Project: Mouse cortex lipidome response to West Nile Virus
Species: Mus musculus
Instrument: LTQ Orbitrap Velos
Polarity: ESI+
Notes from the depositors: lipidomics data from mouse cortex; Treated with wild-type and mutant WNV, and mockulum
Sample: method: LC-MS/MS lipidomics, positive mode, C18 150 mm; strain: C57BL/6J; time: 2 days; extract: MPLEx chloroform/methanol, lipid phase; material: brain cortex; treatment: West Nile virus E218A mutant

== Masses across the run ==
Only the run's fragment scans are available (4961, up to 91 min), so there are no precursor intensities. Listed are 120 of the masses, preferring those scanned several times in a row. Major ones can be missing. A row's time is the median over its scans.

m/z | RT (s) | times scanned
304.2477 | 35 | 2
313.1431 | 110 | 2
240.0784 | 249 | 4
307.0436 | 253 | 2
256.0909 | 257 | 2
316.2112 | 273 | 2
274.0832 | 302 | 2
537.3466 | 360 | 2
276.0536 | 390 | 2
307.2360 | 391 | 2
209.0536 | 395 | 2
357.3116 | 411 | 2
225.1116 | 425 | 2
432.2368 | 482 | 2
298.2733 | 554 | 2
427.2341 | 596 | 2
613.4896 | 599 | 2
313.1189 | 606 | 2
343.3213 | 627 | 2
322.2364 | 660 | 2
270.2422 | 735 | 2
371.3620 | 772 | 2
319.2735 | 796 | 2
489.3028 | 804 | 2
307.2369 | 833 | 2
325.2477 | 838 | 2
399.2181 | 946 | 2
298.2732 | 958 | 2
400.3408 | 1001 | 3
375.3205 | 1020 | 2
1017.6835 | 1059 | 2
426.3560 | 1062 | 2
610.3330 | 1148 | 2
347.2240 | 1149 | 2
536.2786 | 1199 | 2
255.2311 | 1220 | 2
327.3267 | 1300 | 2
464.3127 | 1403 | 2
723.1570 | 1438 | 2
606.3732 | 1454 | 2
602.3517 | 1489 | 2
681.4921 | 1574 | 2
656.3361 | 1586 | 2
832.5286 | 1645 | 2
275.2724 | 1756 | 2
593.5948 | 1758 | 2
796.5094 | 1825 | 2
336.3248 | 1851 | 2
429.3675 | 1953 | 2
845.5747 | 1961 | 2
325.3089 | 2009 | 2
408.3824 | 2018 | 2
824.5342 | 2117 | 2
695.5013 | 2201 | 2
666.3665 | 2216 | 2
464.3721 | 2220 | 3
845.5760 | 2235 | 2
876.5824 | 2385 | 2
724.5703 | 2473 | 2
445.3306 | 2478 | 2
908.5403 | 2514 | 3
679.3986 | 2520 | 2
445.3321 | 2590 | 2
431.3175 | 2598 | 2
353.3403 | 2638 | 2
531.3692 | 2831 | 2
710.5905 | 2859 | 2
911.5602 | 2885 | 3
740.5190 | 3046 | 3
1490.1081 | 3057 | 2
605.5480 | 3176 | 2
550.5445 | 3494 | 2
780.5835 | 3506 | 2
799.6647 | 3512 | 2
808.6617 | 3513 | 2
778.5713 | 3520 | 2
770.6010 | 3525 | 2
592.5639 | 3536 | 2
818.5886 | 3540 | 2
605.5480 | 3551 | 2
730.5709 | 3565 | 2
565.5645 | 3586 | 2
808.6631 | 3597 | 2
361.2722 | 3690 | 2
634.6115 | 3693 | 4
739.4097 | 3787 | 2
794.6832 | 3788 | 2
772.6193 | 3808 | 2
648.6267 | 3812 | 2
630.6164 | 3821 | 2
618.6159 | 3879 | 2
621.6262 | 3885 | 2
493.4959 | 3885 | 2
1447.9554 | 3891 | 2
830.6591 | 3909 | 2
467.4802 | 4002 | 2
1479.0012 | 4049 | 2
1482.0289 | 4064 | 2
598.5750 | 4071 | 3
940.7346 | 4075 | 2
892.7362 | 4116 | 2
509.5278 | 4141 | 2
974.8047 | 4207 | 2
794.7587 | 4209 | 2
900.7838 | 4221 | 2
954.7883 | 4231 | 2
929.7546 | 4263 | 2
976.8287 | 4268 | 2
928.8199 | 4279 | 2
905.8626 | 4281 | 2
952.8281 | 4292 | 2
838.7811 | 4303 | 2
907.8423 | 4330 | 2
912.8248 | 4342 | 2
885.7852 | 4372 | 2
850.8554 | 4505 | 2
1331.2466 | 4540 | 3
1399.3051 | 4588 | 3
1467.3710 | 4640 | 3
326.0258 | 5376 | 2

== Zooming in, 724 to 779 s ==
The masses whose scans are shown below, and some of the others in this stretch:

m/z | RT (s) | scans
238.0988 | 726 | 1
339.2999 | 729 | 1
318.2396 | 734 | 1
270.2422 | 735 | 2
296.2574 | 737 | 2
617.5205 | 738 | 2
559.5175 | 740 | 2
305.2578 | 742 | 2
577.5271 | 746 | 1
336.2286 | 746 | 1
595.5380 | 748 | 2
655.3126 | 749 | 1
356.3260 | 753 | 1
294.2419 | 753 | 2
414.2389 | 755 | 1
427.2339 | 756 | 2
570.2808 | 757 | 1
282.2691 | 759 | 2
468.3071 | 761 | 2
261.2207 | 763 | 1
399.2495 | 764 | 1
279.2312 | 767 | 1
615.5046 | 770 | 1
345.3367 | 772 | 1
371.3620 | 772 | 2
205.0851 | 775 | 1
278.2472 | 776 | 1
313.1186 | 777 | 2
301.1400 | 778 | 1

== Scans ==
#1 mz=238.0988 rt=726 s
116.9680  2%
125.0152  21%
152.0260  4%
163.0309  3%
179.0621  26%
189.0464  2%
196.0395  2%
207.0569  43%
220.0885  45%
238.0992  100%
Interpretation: C13H16ClNO, seen as [M+H]+. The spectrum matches Ketamine, CNC1(c2ccccc2Cl)CCCCC1=O (MSI level 2).
Peak formulas, by exact mass:
- 125.0152 C7H6Cl+ chlorobenzyl
- 152.0260 C8H7ClN+
- 163.0309 C10H8Cl+
- 179.0621 C11H12Cl+
- 189.0464 C12H10Cl+
- 207.0569 C12H12ClO+
- 220.0885 C13H15ClN+
- 238.0992 precursor

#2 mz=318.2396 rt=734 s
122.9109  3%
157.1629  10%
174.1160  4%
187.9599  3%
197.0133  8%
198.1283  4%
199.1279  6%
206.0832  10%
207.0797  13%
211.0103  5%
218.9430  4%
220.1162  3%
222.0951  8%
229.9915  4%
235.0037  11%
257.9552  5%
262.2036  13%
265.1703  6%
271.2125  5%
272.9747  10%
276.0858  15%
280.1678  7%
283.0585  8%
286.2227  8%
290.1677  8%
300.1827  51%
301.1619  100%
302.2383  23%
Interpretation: Ion formula C18H33NNaO2+; adduct and structure open. This ion alone may not settle the call.

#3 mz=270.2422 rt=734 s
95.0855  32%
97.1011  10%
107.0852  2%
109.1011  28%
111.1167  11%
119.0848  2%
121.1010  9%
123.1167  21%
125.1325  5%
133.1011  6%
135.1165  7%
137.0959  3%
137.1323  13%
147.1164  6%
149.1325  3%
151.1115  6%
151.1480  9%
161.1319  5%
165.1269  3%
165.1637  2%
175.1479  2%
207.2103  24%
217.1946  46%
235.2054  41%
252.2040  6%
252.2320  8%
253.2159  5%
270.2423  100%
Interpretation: Ion formula C16H32NO2+; adduct and structure open.
Peak formulas, by exact mass:
- 95.0855 C7H11+
- 97.1011 C7H13+
- 107.0852 C8H11+
- 109.1011 C8H13+
- 111.1167 C8H15+
- 119.0848 C9H11+
- 121.1010 C9H13+
- 123.1167 C9H15+
- 125.1325 C9H17+
- 133.1011 C10H13+
- 135.1165 C10H15+
- 137.0959 C9H13O+
- 137.1323 C10H17+
- 147.1164 C11H15+
- 151.1480 C11H19+
- 165.1637 C12H21+
- 175.1479 C13H19+
- 207.2103 C15H27+
- 217.1946 C16H25+
- 235.2054 C16H27O+
- 252.2320 C16H30NO+
- 253.2159 C16H29O2+
- 270.2423 precursor

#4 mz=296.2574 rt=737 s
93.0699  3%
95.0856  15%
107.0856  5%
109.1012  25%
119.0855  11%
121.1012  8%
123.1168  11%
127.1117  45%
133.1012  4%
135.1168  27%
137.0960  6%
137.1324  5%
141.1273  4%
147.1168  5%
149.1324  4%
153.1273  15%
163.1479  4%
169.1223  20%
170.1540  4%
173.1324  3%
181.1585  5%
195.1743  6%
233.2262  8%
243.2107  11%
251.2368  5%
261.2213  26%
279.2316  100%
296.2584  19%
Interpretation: Ion formula C18H34NO2+; adduct and structure open.
Peak formulas, by exact mass:
- 95.0856 C7H11+
- 107.0856 C8H11+
- 109.1012 C8H13+
- 119.0855 C9H11+
- 121.1012 C9H13+
- 123.1168 C9H15+
- 127.1117 C8H15O+
- 135.1168 C10H15+
- 137.0960 C9H13O+
- 137.1324 C10H17+
- 147.1168 C11H15+
- 153.1273 C10H17O+
- 169.1223 C10H17O2+
- 170.1540 C10H20NO+
- 181.1585 C12H21O+
- 195.1743 C13H23O+
- 233.2262 C17H29+
- 243.2107 C18H27+
- 251.2368 C17H31O+
- 261.2213 C18H29O+
- 279.2316 C18H31O2+
- 296.2584 precursor

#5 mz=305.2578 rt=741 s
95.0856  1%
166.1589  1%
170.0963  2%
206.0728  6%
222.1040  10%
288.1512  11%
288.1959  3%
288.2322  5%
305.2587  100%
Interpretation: Best ion formula, uncertain: C19H33N2O+. This scan alone may not settle the call.

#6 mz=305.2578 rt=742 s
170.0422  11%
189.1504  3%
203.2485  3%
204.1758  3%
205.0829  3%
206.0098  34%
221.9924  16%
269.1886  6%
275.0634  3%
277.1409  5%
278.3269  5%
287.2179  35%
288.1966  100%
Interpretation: Best ion formula, uncertain: C19H33N2O+. This scan alone may not settle the call. Some main peaks are unassigned, so the spectrum may be mixed.

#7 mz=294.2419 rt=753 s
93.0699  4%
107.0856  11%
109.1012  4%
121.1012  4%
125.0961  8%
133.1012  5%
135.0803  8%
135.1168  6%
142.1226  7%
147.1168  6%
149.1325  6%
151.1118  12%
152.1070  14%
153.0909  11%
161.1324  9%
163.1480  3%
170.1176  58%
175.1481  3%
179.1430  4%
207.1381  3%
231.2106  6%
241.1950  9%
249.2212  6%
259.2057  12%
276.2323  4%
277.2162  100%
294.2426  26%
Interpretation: Ion formula C18H32NO2+; adduct and structure open.
Peak formulas, by exact mass:
- 93.0699 C7H9+
- 107.0856 C8H11+
- 109.1012 C8H13+
- 121.1012 C9H13+
- 125.0961 C8H13O+
- 133.1012 C10H13+
- 135.0803 C9H11O+
- 135.1168 C10H15+
- 142.1226 C8H16NO+
- 147.1168 C11H15+
- 149.1325 C11H17+
- 151.1118 C10H15O+
- 152.1070 C9H14NO+
- 153.0909 C9H13O2+
- 161.1324 C12H17+
- 170.1176 C9H16NO2+
- 231.2106 C17H27+
- 241.1950 C18H25+
- 249.2212 C17H29O+
- 259.2057 C18H27O+
- 276.2323 C18H30NO+
- 277.2162 C18H29O2+
- 294.2426 precursor

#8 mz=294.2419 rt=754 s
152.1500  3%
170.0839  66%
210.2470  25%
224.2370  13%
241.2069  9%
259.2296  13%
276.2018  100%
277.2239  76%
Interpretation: Best ion formula, uncertain: C18H32NO2+. Some main peaks are unassigned, so the spectrum may be mixed.

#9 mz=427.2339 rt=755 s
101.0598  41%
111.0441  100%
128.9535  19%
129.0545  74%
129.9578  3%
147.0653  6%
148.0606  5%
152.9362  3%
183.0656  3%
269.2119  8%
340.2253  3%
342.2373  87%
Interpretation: Low-mass fragments fit 129.0545 C6H9O3+, 111.0441 C6H7O2+, 101.0598 C5H9O2+.

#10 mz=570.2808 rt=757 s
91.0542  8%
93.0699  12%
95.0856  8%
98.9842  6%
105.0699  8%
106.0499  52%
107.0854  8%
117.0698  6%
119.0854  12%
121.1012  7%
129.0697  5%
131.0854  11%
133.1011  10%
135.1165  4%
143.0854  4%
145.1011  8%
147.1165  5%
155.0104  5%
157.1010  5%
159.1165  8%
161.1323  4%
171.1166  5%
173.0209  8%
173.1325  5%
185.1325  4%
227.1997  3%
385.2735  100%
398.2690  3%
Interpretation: Lipid LPS 22:6 (C28H44NO9P, [M+H]+), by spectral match. Belongs to lysophosphatidylserine.
Peak formulas, by exact mass:
- 91.0542 C7H7+
- 93.0699 C7H9+
- 95.0856 C7H11+
- 98.9842 H4O4P+
- 105.0699 C8H9+
- 106.0499 C3H8NO3+
- 107.0854 C8H11+
- 117.0698 C9H9+
- 119.0854 C9H11+
- 121.1012 C9H13+
- 129.0697 C10H9+
- 131.0854 C10H11+
- 133.1011 C10H13+
- 135.1165 C10H15+
- 143.0854 C11H11+
- 145.1011 C11H13+
- 147.1165 C11H15+
- 155.0104 C3H8O5P+
- 157.1010 C12H13+
- 159.1165 C12H15+
- 161.1323 C12H17+
- 171.1166 C13H15+
- 173.0209 C3H10O6P+
- 173.1325 C13H17+
- 185.1325 C14H17+
- 385.2735 C25H37O3+
- 398.2690 C25H36NO3+

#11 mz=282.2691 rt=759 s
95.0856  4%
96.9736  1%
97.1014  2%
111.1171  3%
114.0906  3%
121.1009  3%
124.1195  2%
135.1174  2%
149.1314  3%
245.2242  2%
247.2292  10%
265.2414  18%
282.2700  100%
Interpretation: No confident match or formula.

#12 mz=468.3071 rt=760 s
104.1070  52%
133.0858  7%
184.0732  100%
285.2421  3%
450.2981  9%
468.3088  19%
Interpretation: [M+H]+ of LPC 14:0, C22H46NO7P (rule-based lipid annotation). Branching and the place of the chain on the backbone are not determined.
Peak formulas, by exact mass:
- 104.1070 C5H14NO+
- 133.0858 C6H13O3+
- 184.0732 C5H15NO4P+
- 450.2981 C22H45NO6P+
- 468.3088 precursor

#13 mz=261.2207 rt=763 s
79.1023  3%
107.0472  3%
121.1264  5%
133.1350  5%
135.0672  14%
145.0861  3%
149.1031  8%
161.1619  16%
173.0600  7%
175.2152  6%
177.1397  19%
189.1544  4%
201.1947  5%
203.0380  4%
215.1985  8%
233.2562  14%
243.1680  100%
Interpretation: Ion formula C18H29O+; adduct and structure open. This scan alone may not settle the call. Some main peaks are unassigned, so the spectrum may be mixed.

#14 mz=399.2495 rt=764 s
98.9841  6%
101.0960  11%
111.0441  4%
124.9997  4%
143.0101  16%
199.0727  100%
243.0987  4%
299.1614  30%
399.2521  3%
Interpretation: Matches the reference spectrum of Tri(butoxyethyl)phosphate. Formula C18H39O7P, ion [M+H]+, structure CCCCOCCOP(=O)(OCCOCCCC)OCCOCCCC.
Peak formulas, by exact mass:
- 98.9841 H4O4P+
- 101.0960 C6H13O+ from *CCOCCCC
- 124.9997 C2H6O4P+
- 143.0101 C2H8O5P+
- 199.0727 C6H16O5P+
- 243.0987 C8H20O6P+
- 299.1614 C12H28O6P+ from *OP(=O)(OCCOCCCC)OCCOCCCC
- 399.2521 precursor

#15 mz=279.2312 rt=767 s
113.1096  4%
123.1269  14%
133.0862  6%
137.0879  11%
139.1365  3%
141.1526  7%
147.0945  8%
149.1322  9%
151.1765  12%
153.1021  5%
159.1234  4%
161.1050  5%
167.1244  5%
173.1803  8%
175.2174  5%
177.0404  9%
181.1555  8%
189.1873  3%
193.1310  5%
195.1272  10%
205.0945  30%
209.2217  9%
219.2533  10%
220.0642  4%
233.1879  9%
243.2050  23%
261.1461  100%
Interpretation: Low-mass fragments fit 149.1322 C11H17+.

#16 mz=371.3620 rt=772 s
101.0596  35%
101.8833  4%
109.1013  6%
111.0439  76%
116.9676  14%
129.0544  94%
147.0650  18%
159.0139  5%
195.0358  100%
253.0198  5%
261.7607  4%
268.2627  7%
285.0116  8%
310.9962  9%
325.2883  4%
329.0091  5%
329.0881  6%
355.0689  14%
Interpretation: Best ion formula, uncertain: C22H47N2O2+. This scan alone may not settle the call. Some main peaks are unassigned, so the spectrum may be mixed.

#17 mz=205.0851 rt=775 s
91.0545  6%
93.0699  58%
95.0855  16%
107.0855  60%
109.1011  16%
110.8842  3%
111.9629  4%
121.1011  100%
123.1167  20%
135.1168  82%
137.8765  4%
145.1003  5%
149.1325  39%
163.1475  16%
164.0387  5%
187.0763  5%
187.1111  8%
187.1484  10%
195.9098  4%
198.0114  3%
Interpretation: Ion formula C12H13O3+; adduct and structure open.
Peak formulas, by exact mass:
- 91.0545 C7H7+
- 93.0699 C7H9+
- 107.0855 C8H11+
- 121.1011 C9H13+

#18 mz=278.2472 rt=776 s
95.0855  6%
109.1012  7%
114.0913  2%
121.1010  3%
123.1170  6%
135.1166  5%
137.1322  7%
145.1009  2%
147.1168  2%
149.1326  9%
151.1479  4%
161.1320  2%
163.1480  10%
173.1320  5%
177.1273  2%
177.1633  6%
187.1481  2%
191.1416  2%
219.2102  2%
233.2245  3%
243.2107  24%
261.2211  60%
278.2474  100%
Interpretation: Ion formula C18H32NO+; adduct and structure open.
Peak formulas, by exact mass:
- 95.0855 C7H11+
- 109.1012 C8H13+
- 121.1010 C9H13+
- 123.1170 C9H15+
- 135.1166 C10H15+
- 137.1322 C10H17+
- 149.1326 C11H17+
- 151.1479 C11H19+
- 163.1480 C12H19+
- 177.1633 C13H21+
- 243.2107 C18H27+
- 261.2211 C18H29O+
- 278.2474 precursor

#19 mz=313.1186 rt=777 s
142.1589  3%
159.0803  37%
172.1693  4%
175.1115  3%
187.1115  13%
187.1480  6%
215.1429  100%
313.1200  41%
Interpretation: Mass differences fit H3PO4 to 215.1429. Candidate ion formulas, none certain: C15H22O5P+, score 0.73. The first would be C15H21O5P as [M+H]+. If C15H22O5P+: assigned ions: 215.1429 C15H19O+, 187.1480 C14H19+, 187.1115 C13H15O+, 159.0803 C11H11O+.

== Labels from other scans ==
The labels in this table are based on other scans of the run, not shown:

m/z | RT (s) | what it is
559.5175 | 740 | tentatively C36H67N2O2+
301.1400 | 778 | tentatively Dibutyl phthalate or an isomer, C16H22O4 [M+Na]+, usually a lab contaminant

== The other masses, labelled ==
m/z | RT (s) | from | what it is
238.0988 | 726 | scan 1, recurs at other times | putatively Ketamine, C13H16ClNO [M+H]+ (perhaps background, or a peak's tail)
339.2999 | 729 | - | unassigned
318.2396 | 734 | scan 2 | probably C18H33NNaO2+
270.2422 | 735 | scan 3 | C16H32NO2+
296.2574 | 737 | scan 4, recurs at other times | C18H34NO2+ (perhaps background, or a peak's tail)
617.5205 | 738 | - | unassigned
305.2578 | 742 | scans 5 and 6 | tentatively C19H33N2O+
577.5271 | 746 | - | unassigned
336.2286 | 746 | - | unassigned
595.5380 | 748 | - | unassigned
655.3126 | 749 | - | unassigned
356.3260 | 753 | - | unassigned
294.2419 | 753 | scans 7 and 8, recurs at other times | C18H32NO2+ (perhaps background, or a peak's tail)
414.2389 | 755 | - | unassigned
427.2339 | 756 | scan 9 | unassigned
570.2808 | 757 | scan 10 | putatively LPS 22:6, C28H44NO9P [M+H]+
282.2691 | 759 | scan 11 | unassigned
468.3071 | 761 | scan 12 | LPC 14:0, C22H46NO7P [M+H]+
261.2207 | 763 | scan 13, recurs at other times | probably C18H29O+ (the spectrum may be mixed) (perhaps background, or a peak's tail)
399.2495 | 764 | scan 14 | putatively Tri(butoxyethyl)phosphate, C18H39O7P [M+H]+, usually a lab contaminant
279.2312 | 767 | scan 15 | unassigned
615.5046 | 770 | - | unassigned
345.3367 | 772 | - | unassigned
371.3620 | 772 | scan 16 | tentatively C22H47N2O2+ (the spectrum may be mixed)
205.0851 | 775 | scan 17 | C12H13O3+
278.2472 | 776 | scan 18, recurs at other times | C18H32NO+ (perhaps background, or a peak's tail)
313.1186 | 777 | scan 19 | unassigned